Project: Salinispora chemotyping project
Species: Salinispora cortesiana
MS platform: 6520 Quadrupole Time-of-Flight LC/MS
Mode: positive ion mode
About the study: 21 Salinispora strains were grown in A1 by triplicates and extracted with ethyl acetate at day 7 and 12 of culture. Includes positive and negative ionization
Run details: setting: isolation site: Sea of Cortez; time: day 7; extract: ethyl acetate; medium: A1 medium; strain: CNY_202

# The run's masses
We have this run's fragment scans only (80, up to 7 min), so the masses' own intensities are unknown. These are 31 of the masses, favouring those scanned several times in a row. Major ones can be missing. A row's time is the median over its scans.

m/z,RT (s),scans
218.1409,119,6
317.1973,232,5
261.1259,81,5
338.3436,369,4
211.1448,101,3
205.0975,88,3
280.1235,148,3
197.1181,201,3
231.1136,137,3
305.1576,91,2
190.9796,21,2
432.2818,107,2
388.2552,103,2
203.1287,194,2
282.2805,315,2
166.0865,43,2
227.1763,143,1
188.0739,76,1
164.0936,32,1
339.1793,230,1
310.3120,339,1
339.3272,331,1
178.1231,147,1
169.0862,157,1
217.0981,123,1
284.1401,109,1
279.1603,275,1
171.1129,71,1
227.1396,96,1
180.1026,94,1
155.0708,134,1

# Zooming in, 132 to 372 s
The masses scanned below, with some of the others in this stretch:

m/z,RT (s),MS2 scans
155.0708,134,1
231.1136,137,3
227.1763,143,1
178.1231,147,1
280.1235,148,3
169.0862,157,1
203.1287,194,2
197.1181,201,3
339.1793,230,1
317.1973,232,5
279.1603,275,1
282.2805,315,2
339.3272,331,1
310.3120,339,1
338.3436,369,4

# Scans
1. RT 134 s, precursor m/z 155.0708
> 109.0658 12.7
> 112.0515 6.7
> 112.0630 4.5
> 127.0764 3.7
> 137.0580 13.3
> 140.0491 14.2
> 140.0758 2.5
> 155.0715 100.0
Precursor loses CO to 127.0764, CH2O2 to 109.0658. Fragments with one fitting formula: 109.0658 C7H9O+.

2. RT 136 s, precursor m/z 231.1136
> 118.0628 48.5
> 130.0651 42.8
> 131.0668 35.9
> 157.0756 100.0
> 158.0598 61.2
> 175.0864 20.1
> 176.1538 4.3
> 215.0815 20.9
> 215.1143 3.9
Ion C13H15N2O2+, likely [M+H]+ of C13H14N2O2; structure open. This scan alone may not settle the call.
Fragment ions:
  215.0815 = C12H11N2O2+ loss of CH4
  175.0864 = C10H11N2O+ loss of C3H4O
  158.0598 = C10H8NO+ loss of C3H7NO
  157.0756 = C10H9N2+ loss of C3H6O2
  130.0651 = C9H8N+

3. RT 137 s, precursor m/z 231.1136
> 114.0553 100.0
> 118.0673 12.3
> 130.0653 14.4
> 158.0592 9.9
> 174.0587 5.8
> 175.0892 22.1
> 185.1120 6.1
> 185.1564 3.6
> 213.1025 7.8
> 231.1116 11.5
Ion C13H15N2O2+, likely [M+H]+ of C13H14N2O2; structure open.
Ranked candidates for C13H14N2O2 [M+H]+:
  48% N-[2-(1H-indol-3-yl)-2-oxoethyl]propanamide, CCC(=O)NCC(=O)c1c[nH]c2ccccc12
  52% something else
Fragment ions:
  231.1116 = C13H15N2O2+ precursor
  213.1025 = C13H13N2O+ loss of H2O
  158.0592 = C10H8NO+ loss of C3H7NO
  130.0653 = C9H8N+
  114.0553 = C5H8NO2+

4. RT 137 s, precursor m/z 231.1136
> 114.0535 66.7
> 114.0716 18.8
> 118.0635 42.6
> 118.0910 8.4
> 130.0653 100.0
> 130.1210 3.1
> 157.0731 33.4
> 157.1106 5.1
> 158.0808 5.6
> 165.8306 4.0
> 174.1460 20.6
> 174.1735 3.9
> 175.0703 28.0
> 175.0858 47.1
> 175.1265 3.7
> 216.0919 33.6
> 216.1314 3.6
Ion C13H15N2O2+, likely [M+H]+ of C13H14N2O2; structure open.
Fragment ions:
  175.0858 = C10H11N2O+ loss of C3H4O
  130.0653 = C9H8N+
  114.0535 = C5H8NO2+

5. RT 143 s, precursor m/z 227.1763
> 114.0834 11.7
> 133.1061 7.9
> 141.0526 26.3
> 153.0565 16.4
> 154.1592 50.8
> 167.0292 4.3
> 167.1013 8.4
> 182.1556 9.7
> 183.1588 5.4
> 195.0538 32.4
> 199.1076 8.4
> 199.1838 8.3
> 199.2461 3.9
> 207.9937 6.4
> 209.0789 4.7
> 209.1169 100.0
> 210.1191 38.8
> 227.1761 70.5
Ion formula probably C12H23N2O2+. This scan alone may not settle the call. Some main peaks are unassigned, so the spectrum may be mixed.

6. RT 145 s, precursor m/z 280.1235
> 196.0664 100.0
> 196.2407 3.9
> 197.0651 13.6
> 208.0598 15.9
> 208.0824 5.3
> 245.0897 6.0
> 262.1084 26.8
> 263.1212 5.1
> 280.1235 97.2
Ion C12H18N5OS+, likely [M+H]+ of C12H17N5OS; structure open. This scan alone may not settle the call.
Ranked candidates for C12H17N5OS [M+H]+:
  11% N-methyl-2-methylsulfanyl-9-(oxan-2-yl)purin-6-amine, CNc1nc(SC)nc2c1ncn2C1CCCCO1
  6% CSc1nc(NCC=C(C)CO)c2c(ncn2C)n1
  83% something else
Fragment ions:
  280.1235 = C12H18N5OS+ precursor
  196.0664 = C9H12N2OS+•

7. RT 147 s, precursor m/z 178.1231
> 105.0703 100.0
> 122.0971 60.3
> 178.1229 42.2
Ion C11H16NO+, likely [M+H]+ of C11H15NO; structure open.
Ranked candidates for C11H15NO [M+H]+:
  12% N-Phenethylpropionamide, CCC(=O)NCCc1ccccc1
  88% something else
Fragment ions:
  178.1229 = C11H16NO+ precursor
  122.0971 = C8H12N+ loss of C3H4O
  105.0703 = C8H9+ loss of C3H7NO

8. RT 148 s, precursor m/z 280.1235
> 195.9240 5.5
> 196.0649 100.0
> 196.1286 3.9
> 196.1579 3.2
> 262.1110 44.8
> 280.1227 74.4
Ion C12H18N5OS+, likely [M+H]+ of C12H17N5OS; structure open.
Ranked candidates for C12H17N5OS [M+H]+:
  19% CSc1nc(NCC=C(C)CO)c2c(ncn2C)n1
  6% CSc1nc(NCC=C(C)CO)c2ncn(C)c2n1 (in silico)
  4% CSc1nc(N(C)CC=C(C)CO)c2[nH]cnc2n1 (in silico)
  71% something else
Fragment ions:
  280.1227 = C12H18N5OS+ precursor
  262.1110 = C12H16N5S+ loss of H2O
  196.0649 = C7H10N5S+ loss of C5H8O

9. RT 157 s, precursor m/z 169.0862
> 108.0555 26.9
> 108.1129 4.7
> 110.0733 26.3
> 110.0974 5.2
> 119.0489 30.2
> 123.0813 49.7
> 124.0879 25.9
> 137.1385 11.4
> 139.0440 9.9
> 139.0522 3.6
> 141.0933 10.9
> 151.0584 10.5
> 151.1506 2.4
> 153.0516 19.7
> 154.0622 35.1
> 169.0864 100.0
Ion C9H13O3+, likely [M+H]+ of C9H12O3; structure open.
Fragment ions:
  169.0864 = C9H13O3+ precursor
  154.0622 = C8H10O3+•
  123.0813 = C8H11O+ loss of CH2O2
  119.0489 = C8H7O+
  108.0555 = C7H8O+•

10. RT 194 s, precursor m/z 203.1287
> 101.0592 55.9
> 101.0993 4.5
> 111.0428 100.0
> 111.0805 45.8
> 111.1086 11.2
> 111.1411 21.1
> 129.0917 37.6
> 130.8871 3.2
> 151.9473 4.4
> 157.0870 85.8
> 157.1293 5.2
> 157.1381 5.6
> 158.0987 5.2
Tentatively Diethyl adipate, CCOC(=O)CCCCC(=O)OCC (C10H18O4, [M+H]+). Class: Fatty Acyls.
Ranked candidates for C10H18O4 [M+H]+:
  54% Diethyl adipate, CCOC(=O)CCCCC(=O)OCC
  46% something else
Fragment ions:
  129.0917 = C7H13O2+ loss of C3H6O2
  111.0805 = C7H11O+ loss of C3H8O3
  111.0428 = C6H7O2+
  101.0592 = C5H9O2+

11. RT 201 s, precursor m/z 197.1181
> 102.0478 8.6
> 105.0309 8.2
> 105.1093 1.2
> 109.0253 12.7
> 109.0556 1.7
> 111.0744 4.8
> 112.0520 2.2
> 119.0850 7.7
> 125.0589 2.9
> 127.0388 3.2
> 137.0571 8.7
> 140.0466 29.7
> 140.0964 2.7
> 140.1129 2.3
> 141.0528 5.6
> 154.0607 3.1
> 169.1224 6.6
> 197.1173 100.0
Ion C11H17O3+, likely [M+H]+ of C11H16O3; structure open.

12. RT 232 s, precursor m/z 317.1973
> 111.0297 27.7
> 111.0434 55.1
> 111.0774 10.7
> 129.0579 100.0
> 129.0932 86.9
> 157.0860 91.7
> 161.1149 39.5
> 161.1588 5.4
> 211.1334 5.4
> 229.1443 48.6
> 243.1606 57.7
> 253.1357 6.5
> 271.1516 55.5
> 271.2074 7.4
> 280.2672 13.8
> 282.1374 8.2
Ion formula probably C16H29O6+. This scan alone may not settle the call.

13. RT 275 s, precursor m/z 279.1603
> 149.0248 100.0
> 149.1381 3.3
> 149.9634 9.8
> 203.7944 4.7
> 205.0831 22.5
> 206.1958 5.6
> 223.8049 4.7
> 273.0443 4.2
[M+H]+ of C16H22O4; a weak lead is Dibutyl phthalate, CCCCOC(=O)c1ccccc1C(=O)OCCCC or something close to it. Some main peaks are unassigned, so the spectrum may be mixed.

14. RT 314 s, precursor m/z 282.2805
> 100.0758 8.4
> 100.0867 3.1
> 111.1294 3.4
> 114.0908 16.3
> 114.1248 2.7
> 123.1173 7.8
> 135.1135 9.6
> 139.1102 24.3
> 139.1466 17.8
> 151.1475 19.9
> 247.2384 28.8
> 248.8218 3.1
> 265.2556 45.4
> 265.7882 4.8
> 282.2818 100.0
Fragments with one fitting formula: 151.1475 C11H19+, 123.1173 C9H15+.

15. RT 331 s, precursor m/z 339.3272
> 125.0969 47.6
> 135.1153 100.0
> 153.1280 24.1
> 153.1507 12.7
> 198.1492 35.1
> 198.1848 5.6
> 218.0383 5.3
Tentatively the lipid FA 18:1 ester of butanol (C22H42O2, [M+H]+).
Fragment ions:
  153.1280 = C10H17O+
  135.1153 = C10H15+
  125.0969 = C8H13O+

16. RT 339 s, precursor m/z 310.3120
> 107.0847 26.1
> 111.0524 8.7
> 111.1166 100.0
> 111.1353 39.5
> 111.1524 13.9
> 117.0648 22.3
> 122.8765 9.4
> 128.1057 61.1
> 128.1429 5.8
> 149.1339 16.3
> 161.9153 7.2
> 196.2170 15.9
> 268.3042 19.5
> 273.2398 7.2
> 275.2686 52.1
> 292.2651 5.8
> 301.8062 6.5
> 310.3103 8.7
Ion formula probably C20H40NO+.
Fragment ions:
  310.3103 = C20H40NO+ precursor
  128.1429 = C8H18N+
  128.1057 = C7H14NO+
  111.1166 = C8H15+
  107.0847 = C8H11+

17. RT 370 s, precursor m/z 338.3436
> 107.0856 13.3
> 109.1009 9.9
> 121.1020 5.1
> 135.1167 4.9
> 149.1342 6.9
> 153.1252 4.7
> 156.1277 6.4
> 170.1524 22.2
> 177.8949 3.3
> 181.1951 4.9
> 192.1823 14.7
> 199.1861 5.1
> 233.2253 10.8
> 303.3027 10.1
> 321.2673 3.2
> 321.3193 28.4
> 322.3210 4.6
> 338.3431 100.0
Ion formula probably C22H44NO+.

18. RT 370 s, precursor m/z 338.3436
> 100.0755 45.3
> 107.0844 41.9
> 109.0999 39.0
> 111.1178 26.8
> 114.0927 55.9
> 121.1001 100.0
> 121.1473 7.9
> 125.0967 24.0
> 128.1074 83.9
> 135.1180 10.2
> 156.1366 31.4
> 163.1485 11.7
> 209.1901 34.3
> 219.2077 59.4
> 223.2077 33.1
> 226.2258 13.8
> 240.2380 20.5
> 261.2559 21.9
Ion C22H44NO+, likely [M+H]+ of C22H43NO; structure open.
Fragment ions:
  261.2559 = C19H33+
  209.1901 = C14H25O+
  163.1485 = C12H19+
  128.1074 = C7H14NO+
  125.0967 = C8H13O+
  121.1001 = C9H13+
  111.1178 = C8H15+
  109.0999 = C8H13+
  107.0844 = C8H11+
  100.0755 = C5H10NO+

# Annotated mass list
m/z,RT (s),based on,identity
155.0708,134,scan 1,unknown
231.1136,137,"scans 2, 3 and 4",probably C13H14N2O2 [M+H]+
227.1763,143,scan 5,tentatively C12H23N2O2+ (the spectrum may be mixed)
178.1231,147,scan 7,probably C11H15NO [M+H]+
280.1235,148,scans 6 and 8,probably C12H17N5OS [M+H]+
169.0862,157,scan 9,probably C9H12O3 [M+H]+
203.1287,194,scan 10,"tentatively Diethyl adipate, C10H18O4 [M+H]+, usually a lab contaminant"
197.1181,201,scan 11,probably C11H16O3 [M+H]+
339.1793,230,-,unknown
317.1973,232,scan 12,tentatively C16H29O6+
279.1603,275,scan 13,"tentatively Dibutyl phthalate or an isomer, C16H22O4 [M+H]+ (the spectrum may be mixed), usually a lab contaminant"
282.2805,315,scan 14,unknown
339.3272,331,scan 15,"tentatively FA 18:1 ester of butanol, C22H42O2 [M+H]+"
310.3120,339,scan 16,tentatively C20H40NO+
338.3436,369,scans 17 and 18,probably C22H43NO [M+H]+